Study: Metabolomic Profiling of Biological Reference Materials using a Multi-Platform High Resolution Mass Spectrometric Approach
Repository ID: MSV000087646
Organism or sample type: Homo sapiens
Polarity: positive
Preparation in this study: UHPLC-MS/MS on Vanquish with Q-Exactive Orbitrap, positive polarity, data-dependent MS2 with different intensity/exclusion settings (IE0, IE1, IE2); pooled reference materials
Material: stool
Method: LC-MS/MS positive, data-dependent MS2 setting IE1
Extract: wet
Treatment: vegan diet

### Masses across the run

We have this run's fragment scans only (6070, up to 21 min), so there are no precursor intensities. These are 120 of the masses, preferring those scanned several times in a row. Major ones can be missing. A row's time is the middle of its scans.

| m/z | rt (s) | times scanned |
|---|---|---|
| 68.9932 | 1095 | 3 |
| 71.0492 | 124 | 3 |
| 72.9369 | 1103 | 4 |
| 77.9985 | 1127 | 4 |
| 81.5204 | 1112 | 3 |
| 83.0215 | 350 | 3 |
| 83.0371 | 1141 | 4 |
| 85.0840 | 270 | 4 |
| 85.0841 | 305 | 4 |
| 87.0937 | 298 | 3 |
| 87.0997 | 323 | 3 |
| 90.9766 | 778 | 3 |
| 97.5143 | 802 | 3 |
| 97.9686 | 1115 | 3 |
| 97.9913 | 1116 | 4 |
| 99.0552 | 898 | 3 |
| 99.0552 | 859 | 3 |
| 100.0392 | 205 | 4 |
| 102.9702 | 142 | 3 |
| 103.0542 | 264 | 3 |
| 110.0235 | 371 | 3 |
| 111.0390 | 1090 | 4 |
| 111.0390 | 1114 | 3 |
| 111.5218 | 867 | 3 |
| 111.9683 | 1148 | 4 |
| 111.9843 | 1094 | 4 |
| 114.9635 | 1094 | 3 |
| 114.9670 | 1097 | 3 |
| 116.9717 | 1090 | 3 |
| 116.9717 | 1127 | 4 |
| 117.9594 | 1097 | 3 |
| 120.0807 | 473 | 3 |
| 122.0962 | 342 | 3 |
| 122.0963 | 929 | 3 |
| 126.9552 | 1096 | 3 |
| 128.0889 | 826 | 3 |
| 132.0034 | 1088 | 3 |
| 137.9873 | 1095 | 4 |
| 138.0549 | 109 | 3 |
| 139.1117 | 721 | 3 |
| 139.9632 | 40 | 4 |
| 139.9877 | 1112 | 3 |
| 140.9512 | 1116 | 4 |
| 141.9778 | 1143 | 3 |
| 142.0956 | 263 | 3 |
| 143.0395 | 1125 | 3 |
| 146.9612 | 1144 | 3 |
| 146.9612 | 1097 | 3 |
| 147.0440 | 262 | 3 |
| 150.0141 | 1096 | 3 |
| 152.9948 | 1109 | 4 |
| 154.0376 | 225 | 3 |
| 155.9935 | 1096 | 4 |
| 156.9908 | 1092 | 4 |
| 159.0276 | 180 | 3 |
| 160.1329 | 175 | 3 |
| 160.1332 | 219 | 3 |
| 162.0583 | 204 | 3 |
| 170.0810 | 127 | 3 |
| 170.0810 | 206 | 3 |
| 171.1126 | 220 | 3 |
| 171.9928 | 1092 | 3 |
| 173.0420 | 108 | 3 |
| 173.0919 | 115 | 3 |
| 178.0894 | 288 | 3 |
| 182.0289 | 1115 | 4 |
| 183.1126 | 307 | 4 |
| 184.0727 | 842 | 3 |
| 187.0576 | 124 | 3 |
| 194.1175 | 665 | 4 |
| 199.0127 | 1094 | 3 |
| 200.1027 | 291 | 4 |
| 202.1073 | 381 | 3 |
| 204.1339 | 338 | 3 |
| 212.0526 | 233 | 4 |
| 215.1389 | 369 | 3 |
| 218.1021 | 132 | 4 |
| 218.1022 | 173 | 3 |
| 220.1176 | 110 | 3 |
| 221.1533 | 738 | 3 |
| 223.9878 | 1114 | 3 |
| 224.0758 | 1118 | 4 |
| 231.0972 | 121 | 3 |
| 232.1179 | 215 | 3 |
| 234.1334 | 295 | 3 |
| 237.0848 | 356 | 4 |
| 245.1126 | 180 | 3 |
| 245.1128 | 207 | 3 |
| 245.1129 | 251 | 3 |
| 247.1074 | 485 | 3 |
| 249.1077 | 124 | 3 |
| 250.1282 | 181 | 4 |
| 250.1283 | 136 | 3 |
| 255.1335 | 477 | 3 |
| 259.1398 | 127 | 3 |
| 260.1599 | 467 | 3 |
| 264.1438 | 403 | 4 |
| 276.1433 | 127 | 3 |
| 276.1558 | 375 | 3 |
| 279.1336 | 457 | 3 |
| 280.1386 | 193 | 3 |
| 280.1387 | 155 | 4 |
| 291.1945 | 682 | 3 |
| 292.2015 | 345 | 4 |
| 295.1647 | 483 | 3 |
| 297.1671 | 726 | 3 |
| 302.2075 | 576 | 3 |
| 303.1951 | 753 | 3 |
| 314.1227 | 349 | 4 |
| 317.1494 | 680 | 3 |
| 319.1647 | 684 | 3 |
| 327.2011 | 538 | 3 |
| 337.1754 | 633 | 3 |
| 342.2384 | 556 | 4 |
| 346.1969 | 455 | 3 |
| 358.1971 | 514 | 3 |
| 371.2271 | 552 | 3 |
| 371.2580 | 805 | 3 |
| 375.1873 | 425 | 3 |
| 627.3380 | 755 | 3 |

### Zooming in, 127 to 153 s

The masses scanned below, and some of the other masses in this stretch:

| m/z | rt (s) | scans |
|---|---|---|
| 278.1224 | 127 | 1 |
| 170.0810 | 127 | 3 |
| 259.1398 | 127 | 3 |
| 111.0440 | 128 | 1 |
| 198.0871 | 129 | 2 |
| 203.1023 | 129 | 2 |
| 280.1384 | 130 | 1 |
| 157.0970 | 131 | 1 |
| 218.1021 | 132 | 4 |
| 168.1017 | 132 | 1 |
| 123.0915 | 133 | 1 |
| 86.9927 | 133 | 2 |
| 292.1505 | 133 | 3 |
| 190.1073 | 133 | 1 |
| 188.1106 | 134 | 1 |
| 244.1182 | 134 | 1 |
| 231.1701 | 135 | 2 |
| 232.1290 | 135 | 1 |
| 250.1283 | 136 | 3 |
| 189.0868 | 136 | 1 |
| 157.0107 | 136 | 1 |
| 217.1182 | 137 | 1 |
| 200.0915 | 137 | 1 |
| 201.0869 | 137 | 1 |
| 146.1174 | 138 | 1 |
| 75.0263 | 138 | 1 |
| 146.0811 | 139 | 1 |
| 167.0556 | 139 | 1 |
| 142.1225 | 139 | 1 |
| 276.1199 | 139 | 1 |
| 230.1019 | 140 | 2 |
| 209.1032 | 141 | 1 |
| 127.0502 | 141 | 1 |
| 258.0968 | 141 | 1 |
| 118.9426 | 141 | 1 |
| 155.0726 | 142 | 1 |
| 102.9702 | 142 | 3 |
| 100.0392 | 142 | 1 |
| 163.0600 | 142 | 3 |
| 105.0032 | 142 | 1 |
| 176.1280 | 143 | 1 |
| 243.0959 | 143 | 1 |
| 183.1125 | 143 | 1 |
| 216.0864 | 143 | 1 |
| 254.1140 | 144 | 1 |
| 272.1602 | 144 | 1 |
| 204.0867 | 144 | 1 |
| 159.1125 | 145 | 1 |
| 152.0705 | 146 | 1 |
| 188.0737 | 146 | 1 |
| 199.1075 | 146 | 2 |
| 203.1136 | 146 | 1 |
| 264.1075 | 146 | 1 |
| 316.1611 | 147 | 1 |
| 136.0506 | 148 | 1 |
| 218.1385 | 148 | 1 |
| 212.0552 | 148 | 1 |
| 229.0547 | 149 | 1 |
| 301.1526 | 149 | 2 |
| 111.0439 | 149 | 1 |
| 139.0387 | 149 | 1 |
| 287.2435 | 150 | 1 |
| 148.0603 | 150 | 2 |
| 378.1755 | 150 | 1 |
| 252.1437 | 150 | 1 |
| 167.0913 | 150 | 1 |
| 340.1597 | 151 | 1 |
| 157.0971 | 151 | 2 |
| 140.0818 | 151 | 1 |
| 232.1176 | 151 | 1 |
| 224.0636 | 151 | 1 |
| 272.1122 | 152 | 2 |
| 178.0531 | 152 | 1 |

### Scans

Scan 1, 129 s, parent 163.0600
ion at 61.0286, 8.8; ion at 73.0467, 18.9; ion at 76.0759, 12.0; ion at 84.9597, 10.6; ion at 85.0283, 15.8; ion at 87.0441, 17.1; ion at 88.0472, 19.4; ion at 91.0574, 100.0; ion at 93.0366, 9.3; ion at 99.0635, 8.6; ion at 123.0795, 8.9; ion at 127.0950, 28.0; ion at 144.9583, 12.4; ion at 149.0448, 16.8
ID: Best ion formula, uncertain: C6H11O5+.

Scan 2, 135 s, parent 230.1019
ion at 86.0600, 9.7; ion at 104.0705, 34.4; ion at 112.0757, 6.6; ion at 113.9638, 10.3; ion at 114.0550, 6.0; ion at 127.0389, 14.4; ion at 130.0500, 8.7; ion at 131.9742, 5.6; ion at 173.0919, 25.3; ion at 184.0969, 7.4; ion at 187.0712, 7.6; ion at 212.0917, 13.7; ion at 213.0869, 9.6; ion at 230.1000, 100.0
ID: Mass differences fit H2O to 212.0917, CH2O2 to 184.0969. Low-mass fragments fit 173.0919 C7H13N2O3+, 130.0500 C5H8NO3+, 127.0389 C6H7O3+, 114.0550 C5H8NO2+, 112.0757 C6H10NO+, 104.0705 C4H10NO2+, 86.0600 C4H8NO+.

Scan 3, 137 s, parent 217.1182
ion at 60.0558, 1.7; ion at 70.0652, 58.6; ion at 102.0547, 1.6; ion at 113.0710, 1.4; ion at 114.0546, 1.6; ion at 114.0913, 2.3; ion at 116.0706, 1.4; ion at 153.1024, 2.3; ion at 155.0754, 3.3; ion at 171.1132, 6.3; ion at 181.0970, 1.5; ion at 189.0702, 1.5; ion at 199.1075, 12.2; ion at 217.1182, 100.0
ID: Likely formula C9H16N2O4 ([M+H]+, ion C9H17N2O4+). (p = 0.94). Class: Carboxylic acids and derivatives.
Possible structures for C9H16N2O4 [M+H]+ (probability):
  prolylthreonine, CC(O)C(NC(=O)C1CCCN1)C(=O)O, p=0.47
  H-thr-pro-oh, CC(O)C(N)C(=O)N1CCCC1C(=O)O, p=0.04
  something else, p=0.49
Annotated peaks:
  m/z 217.1182 C9H17N2O4+ (precursor)
  m/z 199.1075 C9H15N2O3+ loss of H2O
  m/z 171.1132 C8H15N2O2+ loss of CH2O2
  m/z 70.0652 C4H8N+

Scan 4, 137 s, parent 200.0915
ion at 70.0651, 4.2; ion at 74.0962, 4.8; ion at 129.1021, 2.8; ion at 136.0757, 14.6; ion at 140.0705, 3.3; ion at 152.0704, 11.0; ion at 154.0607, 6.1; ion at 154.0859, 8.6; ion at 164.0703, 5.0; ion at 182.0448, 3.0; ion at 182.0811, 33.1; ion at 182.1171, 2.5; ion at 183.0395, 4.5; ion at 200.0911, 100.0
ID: Ion formula C9H14NO4+; adduct and structure open. (p = 0.99).
Annotated peaks:
  m/z 200.0911 C9H14NO4+ (precursor)
  m/z 182.0811 C9H12NO3+ loss of H2O
  m/z 164.0703 C9H10NO2+ loss of 2 H2O
  m/z 154.0859 C8H12NO2+ loss of CH2O2
  m/z 152.0704 C8H10NO2+ loss of CH4O2
  m/z 140.0705 C7H10NO2+ loss of C2H4O2
  m/z 136.0757 C8H10NO+ loss of CH2O2 + H2O
  m/z 70.0651 C4H8N+

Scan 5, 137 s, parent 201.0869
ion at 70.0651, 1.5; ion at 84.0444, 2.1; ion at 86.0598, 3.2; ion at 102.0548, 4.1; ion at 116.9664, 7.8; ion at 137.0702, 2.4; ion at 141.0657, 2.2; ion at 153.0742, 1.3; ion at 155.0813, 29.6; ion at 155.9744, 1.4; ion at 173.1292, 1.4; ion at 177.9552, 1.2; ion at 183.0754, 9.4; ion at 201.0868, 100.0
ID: Ion formula C8H13N2O4+; adduct and structure open. (p = 1.00). Class: Carboxylic acids and derivatives.
Annotated peaks:
  m/z 201.0868 C8H13N2O4+ (precursor)
  m/z 183.0754 C8H11N2O3+ loss of H2O
  m/z 155.0813 C7H11N2O2+ loss of CH2O2
  m/z 141.0657 C6H9N2O2+ loss of C2H4O2
  m/z 137.0702 C7H9N2O+ loss of CH2O2 + H2O
  m/z 102.0548 C4H8NO2+ loss of C4H5NO2
  m/z 86.0598 C4H8NO+
  m/z 84.0444 C4H6NO+
  m/z 70.0651 C4H8N+

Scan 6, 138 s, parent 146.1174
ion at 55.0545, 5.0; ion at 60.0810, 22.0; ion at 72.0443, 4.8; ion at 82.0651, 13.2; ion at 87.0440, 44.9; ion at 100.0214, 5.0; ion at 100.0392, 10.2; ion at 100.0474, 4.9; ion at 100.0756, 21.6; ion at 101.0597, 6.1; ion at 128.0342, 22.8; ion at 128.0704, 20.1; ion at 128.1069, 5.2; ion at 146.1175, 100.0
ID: Ion formula C7H16NO2+; adduct and structure open. (p = 0.99).
Annotated peaks:
  m/z 146.1175 C7H16NO2+ (precursor)
  m/z 128.1069 C7H14NO+ loss of H2O
  m/z 101.0597 C5H9O2+ loss of C2H7N
  m/z 100.0756 C5H10NO+ loss of C2H6O
  m/z 87.0440 C4H7O2+ loss of C3H9N
  m/z 82.0651 C5H8N+
  m/z 72.0443 C3H6NO+ loss of C4H10O
  m/z 60.0810 C3H10N+ loss of C4H6O2
  m/z 55.0545 C4H7+ loss of C3H9NO2

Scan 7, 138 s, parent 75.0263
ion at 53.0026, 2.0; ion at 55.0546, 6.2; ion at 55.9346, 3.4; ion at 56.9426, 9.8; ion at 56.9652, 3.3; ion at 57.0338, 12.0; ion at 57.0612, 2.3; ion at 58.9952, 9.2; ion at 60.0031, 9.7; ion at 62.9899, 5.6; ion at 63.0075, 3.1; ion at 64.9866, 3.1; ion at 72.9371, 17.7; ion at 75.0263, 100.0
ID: Likely formula C3H6S ([M+H]+, ion C3H7S+).

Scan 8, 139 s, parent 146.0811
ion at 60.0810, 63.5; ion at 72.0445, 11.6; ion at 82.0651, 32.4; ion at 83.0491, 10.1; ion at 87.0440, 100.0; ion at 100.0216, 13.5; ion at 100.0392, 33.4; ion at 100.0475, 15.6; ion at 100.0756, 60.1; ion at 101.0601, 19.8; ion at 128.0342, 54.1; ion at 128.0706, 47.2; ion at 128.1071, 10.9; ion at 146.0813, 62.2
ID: Likely formula C6H11NO3 ([M+H]+, ion C6H12NO3+). (p = 0.84).
Annotated peaks:
  m/z 146.0813 C6H12NO3+ (precursor)
  m/z 128.0706 C6H10NO2+ loss of H2O
  m/z 101.0601 C5H9O2+ loss of CH3NO
  m/z 100.0756 C5H10NO+ loss of CH2O2
  m/z 100.0392 C4H6NO2+ loss of C2H6O
  m/z 87.0440 C4H7O2+ loss of C2H5NO
  m/z 83.0491 C5H7O+ loss of CH5NO2
  m/z 82.0651 C5H8N+ loss of CH2O2 + H2O
  m/z 72.0445 C3H6NO+ loss of C3H6O2
  m/z 60.0810 C3H10N+ loss of C3H2O3

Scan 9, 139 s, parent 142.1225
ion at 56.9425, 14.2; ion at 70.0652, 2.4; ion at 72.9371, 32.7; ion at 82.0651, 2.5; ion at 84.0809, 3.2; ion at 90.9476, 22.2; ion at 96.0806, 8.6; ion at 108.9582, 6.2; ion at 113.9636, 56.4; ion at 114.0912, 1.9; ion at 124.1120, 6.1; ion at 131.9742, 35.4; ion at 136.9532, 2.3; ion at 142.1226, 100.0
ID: Reads as inorganic or metal-containing ion. (p = 0.80)

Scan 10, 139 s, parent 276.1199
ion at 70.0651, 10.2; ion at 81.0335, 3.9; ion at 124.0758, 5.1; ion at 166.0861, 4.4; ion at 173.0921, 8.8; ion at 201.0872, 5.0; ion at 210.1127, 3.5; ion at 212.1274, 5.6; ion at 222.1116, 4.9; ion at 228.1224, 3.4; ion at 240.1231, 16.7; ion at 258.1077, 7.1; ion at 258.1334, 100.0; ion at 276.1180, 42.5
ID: Best ion formula, uncertain: C10H18N3O6+. A better scan would help confirm this.

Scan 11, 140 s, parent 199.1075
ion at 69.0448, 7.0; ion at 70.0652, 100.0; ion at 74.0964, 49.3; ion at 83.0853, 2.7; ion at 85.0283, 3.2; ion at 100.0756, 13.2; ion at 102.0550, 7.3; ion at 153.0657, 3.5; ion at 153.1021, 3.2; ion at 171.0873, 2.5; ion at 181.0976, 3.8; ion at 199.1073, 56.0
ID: Ion formula C9H15N2O3+; adduct and structure open. (p = 1.00).
Annotated peaks:
  m/z 199.1073 C9H15N2O3+ (precursor)
  m/z 102.0550 C4H8NO2+ loss of C5H7NO
  m/z 100.0756 C5H10NO+ loss of C4H5NO2
  m/z 74.0964 C4H12N+
  m/z 70.0652 C4H8N+
  m/z 69.0448 C3H5N2+

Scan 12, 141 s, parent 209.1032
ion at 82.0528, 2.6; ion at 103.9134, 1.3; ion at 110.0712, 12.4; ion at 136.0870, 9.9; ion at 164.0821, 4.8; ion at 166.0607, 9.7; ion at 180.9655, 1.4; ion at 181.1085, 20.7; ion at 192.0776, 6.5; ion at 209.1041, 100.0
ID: Ion formula C9H13N4O2+; adduct and structure open. (p = 1.00). Class: Carboxylic acids and derivatives.
Annotated peaks:
  m/z 209.1041 C9H13N4O2+ (precursor)
  m/z 192.0776 C9H10N3O2+ loss of NH3
  m/z 181.1085 C8H13N4O+ loss of CO
  m/z 166.0607 C7H8N3O2+ loss of C2H5N
  m/z 164.0821 C8H10N3O+ loss of CH3NO
  m/z 136.0870 C7H10N3+ loss of C2H3NO2
  m/z 110.0712 C5H8N3+ loss of C4H5NO2

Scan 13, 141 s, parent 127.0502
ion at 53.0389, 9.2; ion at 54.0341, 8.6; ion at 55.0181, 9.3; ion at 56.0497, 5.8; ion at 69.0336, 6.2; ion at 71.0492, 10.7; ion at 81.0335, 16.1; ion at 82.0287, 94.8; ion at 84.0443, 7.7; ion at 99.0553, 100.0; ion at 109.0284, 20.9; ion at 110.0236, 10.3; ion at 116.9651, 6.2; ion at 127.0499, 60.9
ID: Likely formula C5H6N2O2 ([M+H]+, ion C5H7N2O2+). (p = 0.83).
Annotated peaks:
  m/z 127.0499 C5H7N2O2+ (precursor)
  m/z 110.0236 C5H4NO2+ loss of NH3
  m/z 99.0553 C4H7N2O+ loss of CO
  m/z 84.0443 C4H6NO+ loss of HNCO
  m/z 82.0287 C4H4NO+ loss of CH3NO
  m/z 71.0492 C4H7O+ loss of CN2O
  m/z 69.0336 C4H5O+ loss of CH2N2O
  m/z 56.0497 C3H6N+ loss of C2HNO2
  m/z 55.0181 C3H3O+ loss of C2H4N2O
  m/z 54.0341 C3H4N+ loss of C2H3NO2
  m/z 53.0389 C4H5+ loss of CH2N2O2

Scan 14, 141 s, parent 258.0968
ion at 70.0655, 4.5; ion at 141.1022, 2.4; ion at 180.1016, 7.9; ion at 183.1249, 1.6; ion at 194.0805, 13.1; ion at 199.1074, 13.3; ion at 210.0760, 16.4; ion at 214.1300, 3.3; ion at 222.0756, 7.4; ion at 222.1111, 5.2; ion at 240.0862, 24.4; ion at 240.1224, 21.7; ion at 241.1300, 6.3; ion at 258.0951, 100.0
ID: Mass differences fit H2O to 240.0862, 2 H2O to 222.0756, CH2O2 + H2O to 194.0805. Low-mass fragments fit 70.0655 C4H8N+. Often a marker: 70.0655 (proline immonium); isomers are possible.

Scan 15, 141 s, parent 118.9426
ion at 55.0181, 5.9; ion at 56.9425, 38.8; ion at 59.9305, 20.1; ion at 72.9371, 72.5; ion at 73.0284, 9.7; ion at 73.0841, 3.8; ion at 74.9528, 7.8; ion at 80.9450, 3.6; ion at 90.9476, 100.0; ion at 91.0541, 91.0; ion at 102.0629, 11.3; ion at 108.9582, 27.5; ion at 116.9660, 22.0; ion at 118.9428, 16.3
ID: Reads as inorganic or metal-containing ion. (p = 0.80)

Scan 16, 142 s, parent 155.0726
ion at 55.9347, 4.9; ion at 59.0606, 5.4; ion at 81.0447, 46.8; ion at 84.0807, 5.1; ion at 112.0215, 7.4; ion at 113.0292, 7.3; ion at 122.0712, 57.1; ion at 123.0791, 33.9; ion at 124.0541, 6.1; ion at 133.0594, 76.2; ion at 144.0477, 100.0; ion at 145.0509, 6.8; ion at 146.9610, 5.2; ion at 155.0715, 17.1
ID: Unassigned.

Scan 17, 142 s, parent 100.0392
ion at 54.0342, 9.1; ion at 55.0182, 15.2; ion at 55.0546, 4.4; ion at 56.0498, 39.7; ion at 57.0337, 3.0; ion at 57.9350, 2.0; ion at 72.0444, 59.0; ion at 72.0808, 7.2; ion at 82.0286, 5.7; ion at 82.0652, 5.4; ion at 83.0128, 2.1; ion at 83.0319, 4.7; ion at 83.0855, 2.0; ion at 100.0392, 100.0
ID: Likely formula C4H5NO2 ([M+H]+, ion C4H6NO2+). (p = 0.96).
Possible structures for C4H5NO2 [M+H]+ (probability):
  Succinimide, O=C1CCC(=O)N1, p=0.34
  5-iminooxolan-2-one, N=C1CCC(=O)O1, p=0.12
  something else, p=0.54
Annotated peaks:
  m/z 100.0392 C4H6NO2+ (precursor)
  m/z 82.0286 C4H4NO+ loss of H2O
  m/z 72.0444 C3H6NO+ loss of CO
  m/z 57.0337 C3H5O+ loss of HNCO
  m/z 56.0498 C3H6N+ loss of CO2
  m/z 55.0182 C3H3O+ loss of CH3NO
  m/z 54.0342 C3H4N+ loss of CH2O2

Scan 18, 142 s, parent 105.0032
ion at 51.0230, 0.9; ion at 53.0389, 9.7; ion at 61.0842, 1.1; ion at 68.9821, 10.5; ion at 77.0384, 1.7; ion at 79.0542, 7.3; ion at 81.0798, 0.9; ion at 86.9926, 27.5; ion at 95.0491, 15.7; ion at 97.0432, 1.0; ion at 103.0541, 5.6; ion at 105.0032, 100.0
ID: Mass differences fit H2O to 86.9926, 2 H2O to 68.9821.

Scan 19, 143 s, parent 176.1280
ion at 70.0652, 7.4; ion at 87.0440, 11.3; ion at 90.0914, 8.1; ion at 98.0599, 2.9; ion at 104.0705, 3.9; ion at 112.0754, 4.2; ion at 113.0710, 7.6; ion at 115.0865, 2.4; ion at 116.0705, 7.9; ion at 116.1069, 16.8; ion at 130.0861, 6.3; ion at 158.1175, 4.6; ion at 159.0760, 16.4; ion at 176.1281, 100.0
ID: Likely formula C8H17NO3 ([M+H]+, ion C8H18NO3+). (p = 0.95).
Possible structures for C8H17NO3 [M+H]+ (probability):
  3-[(1-hydroxy-2-methylpropan-2-yl)amino]butanoic acid, CC(CC(=O)O)NC(C)(C)CO, p=0.10
  something else, p=0.90
Annotated peaks:
  m/z 176.1281 C8H18NO3+ (precursor)
  m/z 158.1175 C8H16NO2+ loss of H2O
  m/z 130.0861 C6H12NO2+ loss of C2H6O
  m/z 116.1069 C6H14NO+ loss of C2H4O2
  m/z 116.0705 C5H10NO2+ loss of C3H8O
  m/z 112.0754 C6H10NO+
  m/z 104.0705 C4H10NO2+ loss of C4H8O
  m/z 98.0599 C5H8NO+
  m/z 90.0914 C4H12NO+ loss of C4H6O2
  m/z 87.0440 C4H7O2+ loss of C4H11NO
  m/z 70.0652 C4H8N+

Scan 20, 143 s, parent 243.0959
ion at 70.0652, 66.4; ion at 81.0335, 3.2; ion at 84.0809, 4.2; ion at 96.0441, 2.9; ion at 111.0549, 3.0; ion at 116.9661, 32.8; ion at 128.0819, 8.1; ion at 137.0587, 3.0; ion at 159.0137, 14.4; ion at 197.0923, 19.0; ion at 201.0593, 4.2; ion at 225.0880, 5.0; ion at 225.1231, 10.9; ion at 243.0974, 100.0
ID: Likely formula C10H14N2O5 ([M+H]+, ion C10H15N2O5+). (p = 0.71).
Annotated peaks:
  m/z 243.0974 C10H15N2O5+ (precursor)
  m/z 197.0923 C9H13N2O3+ loss of CH2O2
  m/z 111.0549 C5H7N2O+
  m/z 96.0441 C5H6NO+
  m/z 84.0809 C5H10N+
  m/z 81.0335 C5H5O+
  m/z 70.0652 C4H8N+

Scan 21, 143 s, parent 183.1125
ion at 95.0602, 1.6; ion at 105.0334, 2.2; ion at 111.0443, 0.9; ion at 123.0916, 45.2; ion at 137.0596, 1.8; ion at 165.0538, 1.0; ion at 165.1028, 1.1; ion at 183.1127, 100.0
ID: Ion formula C9H15N2O2+; adduct and structure open. (p = 0.99). Class: Azoles.
Annotated peaks:
  m/z 183.1127 C9H15N2O2+ (precursor)
  m/z 123.0916 C7H11N2+ loss of C2H4O2
  m/z 105.0334 C7H5O+

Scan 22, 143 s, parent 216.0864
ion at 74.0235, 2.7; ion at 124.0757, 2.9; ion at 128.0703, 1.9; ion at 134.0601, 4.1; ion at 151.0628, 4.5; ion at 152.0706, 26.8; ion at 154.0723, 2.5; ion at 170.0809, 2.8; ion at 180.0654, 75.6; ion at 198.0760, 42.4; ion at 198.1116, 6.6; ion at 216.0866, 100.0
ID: Ion formula C9H14NO5+; adduct and structure open. (p = 1.00).
Annotated peaks:
  m/z 216.0866 C9H14NO5+ (precursor)
  m/z 198.0760 C9H12NO4+ loss of H2O
  m/z 180.0654 C9H10NO3+ loss of 2 H2O
  m/z 152.0706 C8H10NO2+ loss of CH2O2 + H2O
  m/z 134.0601 C8H8NO+

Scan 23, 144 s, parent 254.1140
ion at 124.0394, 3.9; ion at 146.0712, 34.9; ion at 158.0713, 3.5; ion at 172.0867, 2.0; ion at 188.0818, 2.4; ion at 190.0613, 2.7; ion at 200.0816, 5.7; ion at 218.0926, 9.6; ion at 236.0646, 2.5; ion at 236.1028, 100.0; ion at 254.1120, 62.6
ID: Likely formula C11H15N3O4 ([M+H]+, ion C11H16N3O4+). (p = 0.90).
Possible structures for C11H15N3O4 [M+H]+ (probability):
  6-(pyridin-2-yldiazenyl)hex-5-ene-1,2,3,4-tetrol, OCC(O)C(O)C(O)C=CN=Nc1ccccn1, p=0.08
  OCC(O)C(O)C(O)c1cnc(-c2ccc[nH]2)[nH]1 (in silico), p=0.03
  something else, p=0.89
Annotated peaks:
  m/z 254.1120 C11H16N3O4+ (precursor)
  m/z 236.1028 C11H14N3O3+ loss of H2O
  m/z 218.0926 C11H12N3O2+ loss of 2 H2O
  m/z 200.0816 C11H10N3O+ loss of 3 H2O
  m/z 146.0712 C8H8N3+

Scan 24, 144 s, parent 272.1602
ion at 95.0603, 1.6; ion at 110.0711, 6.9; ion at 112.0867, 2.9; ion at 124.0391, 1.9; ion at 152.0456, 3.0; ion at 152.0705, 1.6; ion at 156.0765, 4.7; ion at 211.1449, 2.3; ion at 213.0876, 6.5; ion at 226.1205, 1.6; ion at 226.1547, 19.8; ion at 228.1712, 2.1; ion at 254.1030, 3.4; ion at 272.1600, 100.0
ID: Likely formula C12H21N3O4 ([M+H]+, ion C12H22N3O4+). (p = 0.75). Class: Carboxylic acids and derivatives.
Annotated peaks:
  m/z 272.1600 C12H22N3O4+ (precursor)
  m/z 228.1712 C11H22N3O2+ loss of CO2
  m/z 226.1547 C11H20N3O2+ loss of CH2O2
  m/z 213.0876 C9H13N2O4+ loss of C3H9N
  m/z 211.1449 C11H19N2O2+ loss of CH3NO2
  m/z 156.0765 C6H10N3O2+
  m/z 152.0705 C8H10NO2+
  m/z 124.0391 C6H6NO2+
  m/z 112.0867 C5H10N3+
  m/z 110.0711 C5H8N3+
  m/z 95.0603 C5H7N2+

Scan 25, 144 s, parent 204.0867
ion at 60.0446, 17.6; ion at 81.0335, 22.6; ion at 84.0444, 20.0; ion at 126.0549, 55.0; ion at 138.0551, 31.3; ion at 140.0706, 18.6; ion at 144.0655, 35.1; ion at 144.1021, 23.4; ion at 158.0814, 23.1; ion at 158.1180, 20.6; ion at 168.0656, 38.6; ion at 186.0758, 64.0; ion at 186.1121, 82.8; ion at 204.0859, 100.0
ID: Ion formula C8H14NO5+; adduct and structure open. (p = 1.00).
Annotated peaks:
  m/z 204.0859 C8H14NO5+ (precursor)
  m/z 186.0758 C8H12NO4+ loss of H2O
  m/z 168.0656 C8H10NO3+ loss of 2 H2O
  m/z 158.0814 C7H12NO3+ loss of CH2O2
  m/z 144.0655 C6H10NO3+ loss of C2H4O2
  m/z 140.0706 C7H10NO2+ loss of CH2O2 + H2O
  m/z 138.0551 C7H8NO2+
  m/z 126.0549 C6H8NO2+ loss of C2H6O3
  m/z 84.0444 C4H6NO+
  m/z 81.0335 C5H5O+
  m/z 60.0446 C2H6NO+

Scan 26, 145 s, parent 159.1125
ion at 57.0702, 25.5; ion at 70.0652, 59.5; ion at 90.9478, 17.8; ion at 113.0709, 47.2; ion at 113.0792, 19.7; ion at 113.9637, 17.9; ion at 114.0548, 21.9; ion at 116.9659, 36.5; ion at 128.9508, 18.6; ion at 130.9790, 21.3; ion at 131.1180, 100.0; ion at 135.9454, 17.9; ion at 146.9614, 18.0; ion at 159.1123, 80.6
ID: Likely formula C7H14N2O2 ([M+H]+, ion C7H15N2O2+). (p = 0.80).
Annotated peaks:
  m/z 159.1123 C7H15N2O2+ (precursor)
  m/z 131.1180 C6H15N2O+ loss of CO
  m/z 114.0548 C5H8NO2+ loss of C2H7N
  m/z 113.0709 C5H9N2O+ loss of C2H6O
  m/z 70.0652 C4H8N+ loss of C3H7NO2
  m/z 57.0702 C4H9+

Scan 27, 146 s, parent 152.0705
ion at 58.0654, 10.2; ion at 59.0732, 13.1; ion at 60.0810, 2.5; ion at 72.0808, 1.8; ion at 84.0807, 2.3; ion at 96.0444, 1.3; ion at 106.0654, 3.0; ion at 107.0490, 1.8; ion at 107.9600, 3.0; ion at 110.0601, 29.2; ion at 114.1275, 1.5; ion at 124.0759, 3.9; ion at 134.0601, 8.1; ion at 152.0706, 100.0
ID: Ion formula C8H10NO2+; adduct and structure open. (p = 1.00).
Annotated peaks:
  m/z 152.0706 C8H10NO2+ (precursor)
  m/z 134.0601 C8H8NO+ loss of H2O
  m/z 124.0759 C7H10NO+ loss of CO
  m/z 110.0601 C6H8NO+ loss of C2H2O
  m/z 107.0490 C7H7O+ loss of CH3NO
  m/z 106.0654 C7H8N+ loss of CH2O2
  m/z 96.0444 C5H6NO+ loss of C3H4O

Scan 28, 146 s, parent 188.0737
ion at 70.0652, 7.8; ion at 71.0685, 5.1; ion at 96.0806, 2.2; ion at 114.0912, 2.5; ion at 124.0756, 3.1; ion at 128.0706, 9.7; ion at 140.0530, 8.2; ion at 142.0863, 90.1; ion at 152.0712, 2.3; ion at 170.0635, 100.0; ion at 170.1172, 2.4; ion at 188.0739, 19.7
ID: Ion formula C8H14NO2S+; adduct and structure open. (p = 1.00). Class: Azoles.
Annotated peaks:
  m/z 188.0739 C8H14NO2S+ (precursor)
  m/z 170.0635 C8H12NOS+ loss of H2O
  m/z 142.0863 C7H12NO2+ loss of CH2S
  m/z 140.0530 C7H10NS+ loss of CH4O2
  m/z 128.0706 C6H10NO2+ loss of C2H4S
  m/z 70.0652 C4H8N+

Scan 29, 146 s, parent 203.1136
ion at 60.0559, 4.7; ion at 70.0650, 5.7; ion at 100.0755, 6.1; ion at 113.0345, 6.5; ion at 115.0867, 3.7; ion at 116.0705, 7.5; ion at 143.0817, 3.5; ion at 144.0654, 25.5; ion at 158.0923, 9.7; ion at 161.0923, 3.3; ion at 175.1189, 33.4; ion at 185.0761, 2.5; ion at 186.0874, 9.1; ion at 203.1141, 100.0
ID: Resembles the [M+H]+ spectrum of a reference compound (CCC(=O)NC(CCCN=C(N)N)C(=O)O, m/z 231.1452); the precursor differs by -C2H4. So [M+H]+ of C7H14N4O3. The scaffold is a hypothesis.
Annotated peaks:
  m/z 203.1141 C7H15N4O3+ (precursor)
  m/z 186.0874 C7H12N3O3+ loss of NH3
  m/z 175.1189 C6H15N4O2+ loss of CO
  m/z 161.0923 C6H13N2O3+ loss of CH2N2
  m/z 158.0923 C6H12N3O2+ loss of CH3NO
  m/z 144.0654 C6H10NO3+ loss of CH5N3
  m/z 143.0817 C6H11N2O2+ loss of CH4N2O
  m/z 116.0705 C5H10NO2+ loss of C2H5N3O
  m/z 115.0867 C5H11N2O+ loss of C2H4N2O2
  m/z 113.0345 C4H5N2O2+ loss of C3H10N2O
  m/z 100.0755 C5H10NO+
  m/z 70.0650 C4H8N+

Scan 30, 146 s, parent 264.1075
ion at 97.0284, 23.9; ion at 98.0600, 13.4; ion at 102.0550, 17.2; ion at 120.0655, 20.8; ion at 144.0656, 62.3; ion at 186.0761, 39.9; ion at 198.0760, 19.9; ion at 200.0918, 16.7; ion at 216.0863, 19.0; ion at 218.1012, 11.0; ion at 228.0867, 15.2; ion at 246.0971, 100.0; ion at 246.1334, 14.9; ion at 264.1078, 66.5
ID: Ion formula C10H18NO7+; adduct and structure open. (p = 0.98).
Annotated peaks:
  m/z 264.1078 C10H18NO7+ (precursor)
  m/z 246.0971 C10H16NO6+ loss of H2O
  m/z 228.0867 C10H14NO5+ loss of 2 H2O
  m/z 218.1012 C9H16NO5+ loss of CH2O2
  m/z 216.0863 C9H14NO5+ loss of CH4O2
  m/z 200.0918 C9H14NO4+ loss of CH2O2 + H2O
  m/z 198.0760 C9H12NO4+
  m/z 186.0761 C8H12NO4+ loss of C2H6O3
  m/z 144.0656 C6H10NO3+
  m/z 120.0655 C4H10NO3+
  m/z 102.0550 C4H8NO2+
  m/z 98.0600 C5H8NO+
  m/z 97.0284 C5H5O2+

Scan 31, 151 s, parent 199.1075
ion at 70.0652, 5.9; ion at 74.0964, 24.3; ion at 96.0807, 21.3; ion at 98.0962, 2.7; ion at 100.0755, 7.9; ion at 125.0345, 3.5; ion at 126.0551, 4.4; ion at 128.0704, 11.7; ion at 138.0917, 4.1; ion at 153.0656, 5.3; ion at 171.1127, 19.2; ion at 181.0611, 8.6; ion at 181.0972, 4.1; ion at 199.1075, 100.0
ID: Ion formula C9H15N2O3+; adduct and structure open. (p = 1.00).
Annotated peaks:
  m/z 199.1075 C9H15N2O3+ (precursor)
  m/z 181.0972 C9H13N2O2+ loss of H2O
  m/z 171.1127 C8H15N2O2+ loss of CO
  m/z 153.0656 C7H9N2O2+ loss of C2H6O
  m/z 138.0917 C8H12NO+ loss of CH3NO2
  m/z 128.0704 C6H10NO2+ loss of C3H5NO
  m/z 126.0551 C6H8NO2+ loss of C3H7NO
  m/z 125.0345 C5H5N2O2+ loss of C4H10O
  m/z 100.0755 C5H10NO+ loss of C4H5NO2
  m/z 98.0962 C6H12N+
  m/z 96.0807 C6H10N+
  m/z 74.0964 C4H12N+
  m/z 70.0652 C4H8N+

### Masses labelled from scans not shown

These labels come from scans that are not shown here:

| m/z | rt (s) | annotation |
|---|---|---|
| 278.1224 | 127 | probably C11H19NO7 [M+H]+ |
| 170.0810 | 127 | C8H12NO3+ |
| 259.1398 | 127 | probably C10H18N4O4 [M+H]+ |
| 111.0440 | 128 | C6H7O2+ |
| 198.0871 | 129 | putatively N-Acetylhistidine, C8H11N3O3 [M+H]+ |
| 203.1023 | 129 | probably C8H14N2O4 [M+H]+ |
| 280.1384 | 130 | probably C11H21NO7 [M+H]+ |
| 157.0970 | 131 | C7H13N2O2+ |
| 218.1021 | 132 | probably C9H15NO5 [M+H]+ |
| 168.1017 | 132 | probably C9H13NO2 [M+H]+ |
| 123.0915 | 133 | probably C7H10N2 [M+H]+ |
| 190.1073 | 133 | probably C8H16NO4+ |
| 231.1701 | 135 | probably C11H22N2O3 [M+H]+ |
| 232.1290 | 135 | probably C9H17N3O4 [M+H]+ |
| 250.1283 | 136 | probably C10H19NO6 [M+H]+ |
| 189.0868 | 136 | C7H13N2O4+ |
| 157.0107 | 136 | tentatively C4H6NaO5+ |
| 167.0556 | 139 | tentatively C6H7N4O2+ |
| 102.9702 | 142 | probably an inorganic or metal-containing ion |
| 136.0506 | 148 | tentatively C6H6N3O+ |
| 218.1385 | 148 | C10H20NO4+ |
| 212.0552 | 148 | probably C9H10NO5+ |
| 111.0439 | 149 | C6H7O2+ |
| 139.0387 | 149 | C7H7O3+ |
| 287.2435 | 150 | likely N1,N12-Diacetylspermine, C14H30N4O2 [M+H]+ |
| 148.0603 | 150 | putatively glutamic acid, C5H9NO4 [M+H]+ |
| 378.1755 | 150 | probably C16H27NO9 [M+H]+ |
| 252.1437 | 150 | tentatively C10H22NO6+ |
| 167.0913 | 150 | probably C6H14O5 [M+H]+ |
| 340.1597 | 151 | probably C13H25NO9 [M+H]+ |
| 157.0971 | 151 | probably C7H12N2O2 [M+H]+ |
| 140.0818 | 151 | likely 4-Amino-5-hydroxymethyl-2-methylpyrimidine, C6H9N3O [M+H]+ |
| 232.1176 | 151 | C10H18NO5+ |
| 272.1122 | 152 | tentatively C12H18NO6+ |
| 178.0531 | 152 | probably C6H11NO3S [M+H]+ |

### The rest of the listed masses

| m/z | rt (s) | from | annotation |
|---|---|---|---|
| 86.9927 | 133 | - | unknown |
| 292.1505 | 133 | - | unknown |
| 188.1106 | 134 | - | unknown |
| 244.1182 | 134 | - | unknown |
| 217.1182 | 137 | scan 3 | probably C9H16N2O4 [M+H]+ |
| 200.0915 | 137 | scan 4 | C9H14NO4+ |
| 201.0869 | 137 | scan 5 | C8H13N2O4+ |
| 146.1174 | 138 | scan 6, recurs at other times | C7H16NO2+ (perhaps background, or a peak's tail) |
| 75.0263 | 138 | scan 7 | probably C3H6S [M+H]+ |
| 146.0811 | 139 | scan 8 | probably C6H11NO3 [M+H]+ |
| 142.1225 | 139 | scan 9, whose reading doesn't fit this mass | unknown |
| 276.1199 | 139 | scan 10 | tentatively C10H18N3O6+ |
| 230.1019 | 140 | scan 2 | unknown |
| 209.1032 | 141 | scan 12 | C9H13N4O2+ |
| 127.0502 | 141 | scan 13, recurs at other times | probably C5H6N2O2 [M+H]+ (perhaps background, or a peak's tail) |
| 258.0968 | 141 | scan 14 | unknown |
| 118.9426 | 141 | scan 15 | probably an inorganic or metal-containing ion |
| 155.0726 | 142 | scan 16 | unknown |
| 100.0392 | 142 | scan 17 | probably C4H5NO2 [M+H]+ |
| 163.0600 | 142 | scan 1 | tentatively C6H11O5+ |
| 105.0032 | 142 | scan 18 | unknown |
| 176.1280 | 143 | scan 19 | probably C8H17NO3 [M+H]+ |
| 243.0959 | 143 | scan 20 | probably C10H14N2O5 [M+H]+ |
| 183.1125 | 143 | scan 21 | C9H15N2O2+ |
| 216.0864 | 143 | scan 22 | C9H14NO5+ |
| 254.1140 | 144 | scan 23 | probably C11H15N3O4 [M+H]+ |
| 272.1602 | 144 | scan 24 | probably C12H21N3O4 [M+H]+ |
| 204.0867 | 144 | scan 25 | C8H14NO5+ |
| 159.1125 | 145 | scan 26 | probably C7H14N2O2 [M+H]+ |
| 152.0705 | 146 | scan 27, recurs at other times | C8H10NO2+ (perhaps background, or a peak's tail) |
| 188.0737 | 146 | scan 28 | C8H14NO2S+ |
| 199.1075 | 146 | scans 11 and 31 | C9H15N2O3+ |
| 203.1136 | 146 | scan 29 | probably C7H14N4O3 [M+H]+ |
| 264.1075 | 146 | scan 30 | C10H18NO7+ |
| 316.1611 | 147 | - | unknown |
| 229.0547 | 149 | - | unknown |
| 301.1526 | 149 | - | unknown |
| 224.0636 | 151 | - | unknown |